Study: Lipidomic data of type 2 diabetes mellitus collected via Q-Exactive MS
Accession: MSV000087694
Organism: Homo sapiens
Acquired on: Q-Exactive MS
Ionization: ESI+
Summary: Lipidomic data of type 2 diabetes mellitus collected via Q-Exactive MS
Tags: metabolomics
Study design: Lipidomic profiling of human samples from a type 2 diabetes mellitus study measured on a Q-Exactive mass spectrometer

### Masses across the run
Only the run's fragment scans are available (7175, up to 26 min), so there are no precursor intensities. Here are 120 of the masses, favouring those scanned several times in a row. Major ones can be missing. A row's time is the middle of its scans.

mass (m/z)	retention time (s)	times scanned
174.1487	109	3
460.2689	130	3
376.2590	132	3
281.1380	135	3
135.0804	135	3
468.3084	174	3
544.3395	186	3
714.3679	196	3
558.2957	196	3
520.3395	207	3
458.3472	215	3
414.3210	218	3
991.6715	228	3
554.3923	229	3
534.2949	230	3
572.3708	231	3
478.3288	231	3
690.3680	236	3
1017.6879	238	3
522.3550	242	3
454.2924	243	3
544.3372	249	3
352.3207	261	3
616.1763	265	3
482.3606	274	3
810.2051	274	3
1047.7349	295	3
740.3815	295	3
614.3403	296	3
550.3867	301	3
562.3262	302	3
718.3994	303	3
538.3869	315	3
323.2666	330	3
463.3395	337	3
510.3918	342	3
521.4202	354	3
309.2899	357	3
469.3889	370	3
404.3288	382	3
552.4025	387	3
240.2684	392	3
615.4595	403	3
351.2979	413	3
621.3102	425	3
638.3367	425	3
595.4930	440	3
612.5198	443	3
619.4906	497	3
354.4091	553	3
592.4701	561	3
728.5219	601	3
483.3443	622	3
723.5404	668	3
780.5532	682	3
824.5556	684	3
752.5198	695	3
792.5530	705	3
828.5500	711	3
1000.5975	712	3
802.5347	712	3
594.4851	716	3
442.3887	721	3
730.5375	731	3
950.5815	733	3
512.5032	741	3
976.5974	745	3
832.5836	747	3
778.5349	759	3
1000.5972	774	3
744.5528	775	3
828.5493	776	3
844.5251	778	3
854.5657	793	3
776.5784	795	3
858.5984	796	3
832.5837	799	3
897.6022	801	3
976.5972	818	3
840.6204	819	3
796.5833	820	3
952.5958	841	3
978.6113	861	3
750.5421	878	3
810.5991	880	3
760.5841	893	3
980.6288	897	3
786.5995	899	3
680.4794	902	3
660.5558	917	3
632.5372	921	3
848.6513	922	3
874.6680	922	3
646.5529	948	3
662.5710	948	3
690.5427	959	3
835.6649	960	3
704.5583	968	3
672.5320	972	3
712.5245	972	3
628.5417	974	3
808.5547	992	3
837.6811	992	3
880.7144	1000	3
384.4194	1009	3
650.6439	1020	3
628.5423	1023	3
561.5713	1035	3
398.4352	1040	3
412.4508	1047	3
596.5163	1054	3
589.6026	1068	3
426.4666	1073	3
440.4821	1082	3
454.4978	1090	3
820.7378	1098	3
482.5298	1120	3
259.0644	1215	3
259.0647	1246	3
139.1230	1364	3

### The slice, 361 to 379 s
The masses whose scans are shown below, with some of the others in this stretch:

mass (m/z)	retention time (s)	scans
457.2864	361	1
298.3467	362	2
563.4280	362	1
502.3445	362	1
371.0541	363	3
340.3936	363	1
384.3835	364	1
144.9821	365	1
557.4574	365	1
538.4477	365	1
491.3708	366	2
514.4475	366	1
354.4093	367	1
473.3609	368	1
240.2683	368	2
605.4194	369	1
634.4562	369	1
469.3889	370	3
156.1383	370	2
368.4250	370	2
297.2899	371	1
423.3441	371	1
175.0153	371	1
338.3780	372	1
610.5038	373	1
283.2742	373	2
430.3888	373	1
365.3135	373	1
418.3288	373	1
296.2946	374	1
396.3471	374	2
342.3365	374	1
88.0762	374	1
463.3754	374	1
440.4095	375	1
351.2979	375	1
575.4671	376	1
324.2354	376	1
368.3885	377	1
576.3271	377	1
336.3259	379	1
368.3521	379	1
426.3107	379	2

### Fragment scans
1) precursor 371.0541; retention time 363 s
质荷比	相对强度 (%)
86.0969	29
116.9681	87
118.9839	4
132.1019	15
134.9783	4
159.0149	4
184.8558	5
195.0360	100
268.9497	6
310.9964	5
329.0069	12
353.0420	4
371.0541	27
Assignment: Likely metal adduct ion. Confidence 0.78.

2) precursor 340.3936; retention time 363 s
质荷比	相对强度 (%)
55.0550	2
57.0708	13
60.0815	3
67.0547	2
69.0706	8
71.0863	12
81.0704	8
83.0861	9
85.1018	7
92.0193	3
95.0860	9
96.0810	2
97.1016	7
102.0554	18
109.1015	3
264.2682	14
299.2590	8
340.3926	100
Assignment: Small ions: 109.1015 C8H13+, 102.0554 C4H8NO2+, 97.1016 C7H13+, 96.0810 C6H10N+, 95.0860 C7H11+, 85.1018 C6H13+, 83.0861 C6H11+, 81.0704 C6H9+, 71.0863 C5H11+, 69.0706 C5H9+, 67.0547 C5H7+. No confident formula. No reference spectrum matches.

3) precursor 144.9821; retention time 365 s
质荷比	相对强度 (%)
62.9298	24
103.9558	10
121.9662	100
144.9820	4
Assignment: Likely inorganic or metal-containing ion. Confidence 0.80.

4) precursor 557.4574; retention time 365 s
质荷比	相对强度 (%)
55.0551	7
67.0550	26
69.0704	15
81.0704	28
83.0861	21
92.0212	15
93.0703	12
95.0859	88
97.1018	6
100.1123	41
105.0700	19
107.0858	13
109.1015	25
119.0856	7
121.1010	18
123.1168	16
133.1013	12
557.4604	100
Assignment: Ion formula probably C36H61O4+. This scan alone may not settle the call. Confidence 0.80.
Annotated peaks:
  557.4604: C36H61O4+ (precursor)
  133.1013: C10H13+
  123.1168: C9H15+
  121.1010: C9H13+
  119.0856: C9H11+
  109.1015: C8H13+
  107.0858: C8H11+
  105.0700: C8H9+
  97.1018: C7H13+
  95.0859: C7H11+
  93.0703: C7H9+
  83.0861: C6H11+
  81.0704: C6H9+
  69.0704: C5H9+
  67.0550: C5H7+
  55.0551: C4H7+

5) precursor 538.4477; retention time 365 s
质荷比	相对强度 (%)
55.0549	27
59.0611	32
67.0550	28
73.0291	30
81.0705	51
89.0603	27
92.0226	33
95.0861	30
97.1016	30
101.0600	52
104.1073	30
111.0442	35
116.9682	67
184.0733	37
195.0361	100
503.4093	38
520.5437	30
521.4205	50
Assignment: Small ions: 111.0442 C6H7O2+, 104.1073 C5H14NO+, 101.0600 C5H9O2+, 97.1016 C7H13+, 95.0861 C7H11+, 89.0603 C4H9O2+, 81.0705 C6H9+, 73.0291 C3H5O2+, 59.0611 C2H7N2+. No confident formula. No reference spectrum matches.

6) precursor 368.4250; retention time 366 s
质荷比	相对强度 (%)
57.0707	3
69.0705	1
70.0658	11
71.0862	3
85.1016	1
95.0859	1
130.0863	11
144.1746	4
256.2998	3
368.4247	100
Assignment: Ion formula probably C25H54N+.

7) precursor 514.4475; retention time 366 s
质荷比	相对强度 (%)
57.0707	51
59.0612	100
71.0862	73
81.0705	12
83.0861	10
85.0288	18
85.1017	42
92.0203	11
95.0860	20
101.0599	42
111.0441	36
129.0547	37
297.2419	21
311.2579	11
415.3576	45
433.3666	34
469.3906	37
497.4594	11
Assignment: Neutral losses: C2H7N to 469.3906. Small ions: 129.0547 C6H9O3+, 111.0441 C6H7O2+, 101.0599 C5H9O2+, 95.0860 C7H11+, 85.1017 C6H13+, 85.0288 C4H5O2+, 83.0861 C6H11+, 81.0705 C6H9+, 71.0862 C5H11+. No confident formula. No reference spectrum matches.

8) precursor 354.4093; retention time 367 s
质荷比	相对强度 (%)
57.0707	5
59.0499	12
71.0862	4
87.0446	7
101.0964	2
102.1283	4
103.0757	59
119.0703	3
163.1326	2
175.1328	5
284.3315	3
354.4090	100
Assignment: Small ions: 103.0757 C5H11O2+, 102.1283 C6H16N+, 87.0446 C4H7O2+, 71.0862 C5H11+. No confident formula. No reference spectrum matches.

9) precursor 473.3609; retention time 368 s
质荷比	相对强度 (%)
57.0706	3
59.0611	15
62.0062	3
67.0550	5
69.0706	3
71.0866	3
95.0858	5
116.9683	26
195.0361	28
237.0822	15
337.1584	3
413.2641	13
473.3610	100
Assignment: Small ions: 95.0858 C7H11+, 69.0706 C5H9+. No confident formula. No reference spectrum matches.

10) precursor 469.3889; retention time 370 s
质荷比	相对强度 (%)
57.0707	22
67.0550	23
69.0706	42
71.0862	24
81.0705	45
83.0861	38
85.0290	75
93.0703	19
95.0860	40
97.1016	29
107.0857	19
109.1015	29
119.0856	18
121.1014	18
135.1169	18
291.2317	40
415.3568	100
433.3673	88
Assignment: Ion formula probably C28H53O5+. This scan alone may not settle the call. Confidence 0.71.
Annotated peaks:
  433.3673: C28H49O3+
  415.3568: C28H47O2+
  135.1169: C10H15+
  121.1014: C9H13+
  119.0856: C9H11+
  109.1015: C8H13+
  107.0857: C8H11+
  97.1016: C7H13+
  95.0860: C7H11+
  93.0703: C7H9+
  85.0290: C4H5O2+
  83.0861: C6H11+
  81.0705: C6H9+
  71.0862: C5H11+
  69.0706: C5H9+
  67.0550: C5H7+
  57.0707: C4H9+

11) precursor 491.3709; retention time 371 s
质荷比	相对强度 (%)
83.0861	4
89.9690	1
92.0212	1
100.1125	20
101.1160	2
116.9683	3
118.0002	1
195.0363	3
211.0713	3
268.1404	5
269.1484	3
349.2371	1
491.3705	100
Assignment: Ion formula probably C28H52NaO5+. This ion alone may not settle the call.

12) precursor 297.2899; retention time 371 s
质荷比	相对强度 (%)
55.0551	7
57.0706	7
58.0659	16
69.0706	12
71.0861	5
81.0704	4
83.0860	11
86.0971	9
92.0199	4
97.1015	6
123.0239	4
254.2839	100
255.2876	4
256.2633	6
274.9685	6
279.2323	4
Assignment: [M+H]+ of C18H36N2O; a weak lead is [(Z)-heptadec-8-enyl]urea, CCCCCCCCC=CCCCCCCCNC(N)=O or something close to it. Confidence 0.53.
Annotated peaks:
  256.2633: C16H34NO+
  254.2839: C17H36N+
  97.1015: C7H13+
  86.0971: C5H12N+
  83.0860: C6H11+
  81.0704: C6H9+
  71.0861: C5H11+
  69.0706: C5H9+
  58.0659: C3H8N+
  57.0706: C4H9+
  55.0551: C4H7+

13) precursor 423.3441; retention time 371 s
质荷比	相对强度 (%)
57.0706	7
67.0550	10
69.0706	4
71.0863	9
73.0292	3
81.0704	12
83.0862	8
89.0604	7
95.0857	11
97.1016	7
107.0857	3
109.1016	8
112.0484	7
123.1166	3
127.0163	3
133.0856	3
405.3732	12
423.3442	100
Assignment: Ion formula probably C24H48NaO4+. Confidence 0.70.
Annotated peaks:
  423.3442: C24H48NaO4+ (precursor)
  123.1166: C9H15+
  109.1016: C8H13+
  107.0857: C8H11+
  97.1016: C7H13+
  95.0857: C7H11+
  83.0862: C6H11+
  81.0704: C6H9+
  73.0292: C3H5O2+
  71.0863: C5H11+
  69.0706: C5H9+
  67.0550: C5H7+
  57.0706: C4H9+

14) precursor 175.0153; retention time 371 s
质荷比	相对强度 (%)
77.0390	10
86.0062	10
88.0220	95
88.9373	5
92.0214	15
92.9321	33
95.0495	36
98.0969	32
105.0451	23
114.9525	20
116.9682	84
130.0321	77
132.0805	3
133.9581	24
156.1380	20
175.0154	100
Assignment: Ion formula probably C6H8O4P+. The call may need more than this one scan. Much of the strong signal is not assigned to this ion.

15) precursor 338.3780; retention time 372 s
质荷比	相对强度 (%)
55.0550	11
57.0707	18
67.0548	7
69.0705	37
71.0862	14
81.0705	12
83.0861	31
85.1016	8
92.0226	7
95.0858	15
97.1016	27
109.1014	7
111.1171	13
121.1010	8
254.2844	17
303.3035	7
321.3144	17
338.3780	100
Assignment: Ion C23H48N+, likely [M+H]+ of C23H47N; structure open. Confidence 0.83.
Annotated peaks:
  338.3780: C23H48N+ (precursor)
  254.2844: C17H36N+
  111.1171: C8H15+
  109.1014: C8H13+
  97.1016: C7H13+
  95.0858: C7H11+
  85.1016: C6H13+
  83.0861: C6H11+
  81.0705: C6H9+
  71.0862: C5H11+
  69.0705: C5H9+
  67.0548: C5H7+
  57.0707: C4H9+
  55.0550: C4H7+

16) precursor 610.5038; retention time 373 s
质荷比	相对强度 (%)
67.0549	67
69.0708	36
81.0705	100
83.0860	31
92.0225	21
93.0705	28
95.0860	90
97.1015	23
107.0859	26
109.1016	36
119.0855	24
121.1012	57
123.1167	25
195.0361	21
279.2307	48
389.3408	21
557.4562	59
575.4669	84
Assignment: Ion formula probably C36H68NO6+.
Annotated peaks:
  575.4669: C36H63O5+
  557.4562: C36H61O4+
  123.1167: C9H15+
  121.1012: C9H13+
  119.0855: C9H11+
  109.1016: C8H13+
  107.0859: C8H11+
  97.1015: C7H13+
  95.0860: C7H11+
  93.0705: C7H9+
  83.0860: C6H11+
  81.0705: C6H9+
  69.0708: C5H9+
  67.0549: C5H7+

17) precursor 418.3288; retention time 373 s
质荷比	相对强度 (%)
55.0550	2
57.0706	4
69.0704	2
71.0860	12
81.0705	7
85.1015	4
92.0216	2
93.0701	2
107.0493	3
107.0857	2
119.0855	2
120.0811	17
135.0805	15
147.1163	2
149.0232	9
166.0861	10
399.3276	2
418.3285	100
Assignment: Ion C24H45NNaO3+, likely [M+Na]+ of C24H45NO3; structure open. Confidence 0.87. Likely class: Carboxylic acids and derivatives. This ion alone may not settle the call.
Annotated peaks:
  418.3285: C24H45NNaO3+ (precursor)
  166.0861: C9H12NO2+
  147.1163: C11H15+
  135.0805: C9H11O+
  120.0811: C8H10N+
  119.0855: C9H11+
  107.0857: C8H11+
  107.0493: C7H7O+
  93.0701: C7H9+
  85.1015: C6H13+
  81.0705: C6H9+
  71.0860: C5H11+
  69.0704: C5H9+
  57.0706: C4H9+
  55.0550: C4H7+

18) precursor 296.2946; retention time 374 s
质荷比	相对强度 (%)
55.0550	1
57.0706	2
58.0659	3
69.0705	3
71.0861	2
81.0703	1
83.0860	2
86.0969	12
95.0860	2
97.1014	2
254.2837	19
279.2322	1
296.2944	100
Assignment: The ion is C19H38NO+. Confidence 0.96.
Annotated peaks:
  296.2944: C19H38NO+ (precursor)
  97.1014: C7H13+
  95.0860: C7H11+
  86.0969: C5H12N+
  83.0860: C6H11+
  81.0703: C6H9+
  71.0861: C5H11+
  69.0705: C5H9+
  58.0659: C3H8N+
  57.0706: C4H9+
  55.0550: C4H7+

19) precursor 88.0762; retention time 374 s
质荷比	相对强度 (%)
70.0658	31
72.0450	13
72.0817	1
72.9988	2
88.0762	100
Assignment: Ion C4H10NO+, likely [M+H]+ of C4H9NO; structure open. Confidence 0.83.
Annotated peaks:
  88.0762: C4H10NO+ (precursor)
  72.0450: C3H6NO+
  70.0658: C4H8N+

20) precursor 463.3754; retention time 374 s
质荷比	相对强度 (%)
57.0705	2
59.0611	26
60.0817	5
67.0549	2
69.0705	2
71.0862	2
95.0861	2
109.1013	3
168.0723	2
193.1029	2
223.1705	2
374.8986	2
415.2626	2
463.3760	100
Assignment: Ion formula probably C27H52NaO4+. This ion alone may not settle the call.

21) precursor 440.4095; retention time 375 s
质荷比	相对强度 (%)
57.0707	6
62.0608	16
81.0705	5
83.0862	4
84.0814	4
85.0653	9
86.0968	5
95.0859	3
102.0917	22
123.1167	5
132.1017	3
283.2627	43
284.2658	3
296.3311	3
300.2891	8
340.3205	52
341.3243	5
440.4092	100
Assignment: Ion C27H54NO3+, likely [M+H]+ of C27H53NO3; structure open.

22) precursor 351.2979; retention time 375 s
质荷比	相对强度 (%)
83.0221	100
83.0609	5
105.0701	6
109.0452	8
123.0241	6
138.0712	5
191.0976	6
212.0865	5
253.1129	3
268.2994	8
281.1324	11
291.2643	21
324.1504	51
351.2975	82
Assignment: Small ions: 105.0701 C8H9+, 83.0609 C4H7N2+. No confident formula. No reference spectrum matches.

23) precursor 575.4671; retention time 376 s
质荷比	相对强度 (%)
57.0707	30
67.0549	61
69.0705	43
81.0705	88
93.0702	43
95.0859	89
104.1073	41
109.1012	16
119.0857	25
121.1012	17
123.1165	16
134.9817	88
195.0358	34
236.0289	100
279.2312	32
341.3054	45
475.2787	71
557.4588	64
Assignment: The ion is C36H63O5+. Confidence 0.99.
Annotated peaks:
  557.4588: C36H61O4+
  341.3054: C21H41O3+
  123.1165: C9H15+
  121.1012: C9H13+
  119.0857: C9H11+
  109.1012: C8H13+
  95.0859: C7H11+
  93.0702: C7H9+
  81.0705: C6H9+
  69.0705: C5H9+
  67.0549: C5H7+
  57.0707: C4H9+

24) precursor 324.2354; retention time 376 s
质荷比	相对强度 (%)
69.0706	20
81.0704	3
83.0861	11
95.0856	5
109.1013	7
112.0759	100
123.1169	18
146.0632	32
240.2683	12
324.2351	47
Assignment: Ion formula probably C19H34NOS+. Confidence 0.51.
Annotated peaks:
  324.2351: C19H34NOS+ (precursor)
  146.0632: C6H12NOS+
  123.1169: C9H15+
  112.0759: C6H10NO+
  109.1013: C8H13+
  95.0856: C7H11+
  83.0861: C6H11+
  69.0706: C5H9+

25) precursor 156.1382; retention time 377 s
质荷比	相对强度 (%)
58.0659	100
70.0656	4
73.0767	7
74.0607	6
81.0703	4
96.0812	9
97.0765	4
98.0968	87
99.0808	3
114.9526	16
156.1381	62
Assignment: [M+H]+ of C9H17NO; best candidate, uncertain: Triacetonamine, CC1(C)CC(=O)CC(C)(C)N1. Confidence 0.66.
Annotated peaks:
  156.1381: C9H18NO+ (precursor)
  98.0968: C6H12N+
  96.0812: C6H10N+
  81.0703: C6H9+
  74.0607: C3H8NO+
  58.0659: C3H8N+
Ranked candidates for C9H17NO [M+H]+:
  Triacetonamine, CC1(C)CC(=O)CC(C)(C)N1: 0.66
  not listed: 0.34

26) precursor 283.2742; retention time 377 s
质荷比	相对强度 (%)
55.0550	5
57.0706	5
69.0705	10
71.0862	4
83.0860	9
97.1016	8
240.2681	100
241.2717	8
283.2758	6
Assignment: Ion C17H35N2O+, likely [M+H]+ of C17H34N2O; structure open.

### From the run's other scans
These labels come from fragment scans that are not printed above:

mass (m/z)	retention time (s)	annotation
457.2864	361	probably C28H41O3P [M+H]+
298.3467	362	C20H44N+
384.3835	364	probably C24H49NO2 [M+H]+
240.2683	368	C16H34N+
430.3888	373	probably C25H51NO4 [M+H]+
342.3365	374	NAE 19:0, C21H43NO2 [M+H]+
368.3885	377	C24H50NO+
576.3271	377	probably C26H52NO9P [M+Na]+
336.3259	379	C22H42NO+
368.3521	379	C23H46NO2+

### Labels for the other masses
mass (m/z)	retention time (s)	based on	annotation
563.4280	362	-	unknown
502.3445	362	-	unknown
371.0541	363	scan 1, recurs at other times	probably a metal adduct ion (perhaps background, or a peak's tail)
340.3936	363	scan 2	unknown
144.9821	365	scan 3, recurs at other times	probably an inorganic or metal-containing ion (perhaps background, or a peak's tail)
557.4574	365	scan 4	tentatively C36H61O4+
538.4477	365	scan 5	unknown
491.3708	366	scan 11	tentatively C28H52NaO5+
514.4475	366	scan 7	unknown
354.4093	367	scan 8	unknown
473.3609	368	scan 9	unknown
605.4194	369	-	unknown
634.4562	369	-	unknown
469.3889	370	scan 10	tentatively C28H53O5+
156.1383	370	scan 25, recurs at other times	tentatively Triacetonamine, C9H17NO [M+H]+, usually a lab contaminant (perhaps background, or a peak's tail)
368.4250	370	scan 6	tentatively C25H54N+
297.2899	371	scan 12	tentatively [(Z)-heptadec-8-enyl]urea or an isomer, C18H36N2O [M+H]+
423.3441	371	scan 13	tentatively C24H48NaO4+
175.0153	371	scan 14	tentatively C6H8O4P+ (the spectrum may be mixed)
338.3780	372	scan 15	probably C23H47N [M+H]+
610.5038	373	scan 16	tentatively C36H68NO6+
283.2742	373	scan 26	probably C17H34N2O [M+H]+
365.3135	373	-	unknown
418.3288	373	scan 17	probably C24H45NO3 [M+Na]+
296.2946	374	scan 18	C19H38NO+
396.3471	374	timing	probably [M+H]+ of the molecule that gives 418.3288 (C24H45NO3)
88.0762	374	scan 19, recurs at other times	probably C4H9NO [M+H]+ (perhaps background, or a peak's tail)
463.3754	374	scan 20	tentatively C27H52NaO4+
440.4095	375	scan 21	probably C27H53NO3 [M+H]+
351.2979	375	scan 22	unknown
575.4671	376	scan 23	C36H63O5+
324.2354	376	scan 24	tentatively C19H34NOS+
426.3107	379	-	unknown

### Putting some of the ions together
- At 373 s, 2 masses probably come from one molecule, C24H45NO3: 418.3288 [M+Na]+ and 396.3471 [M+H]+.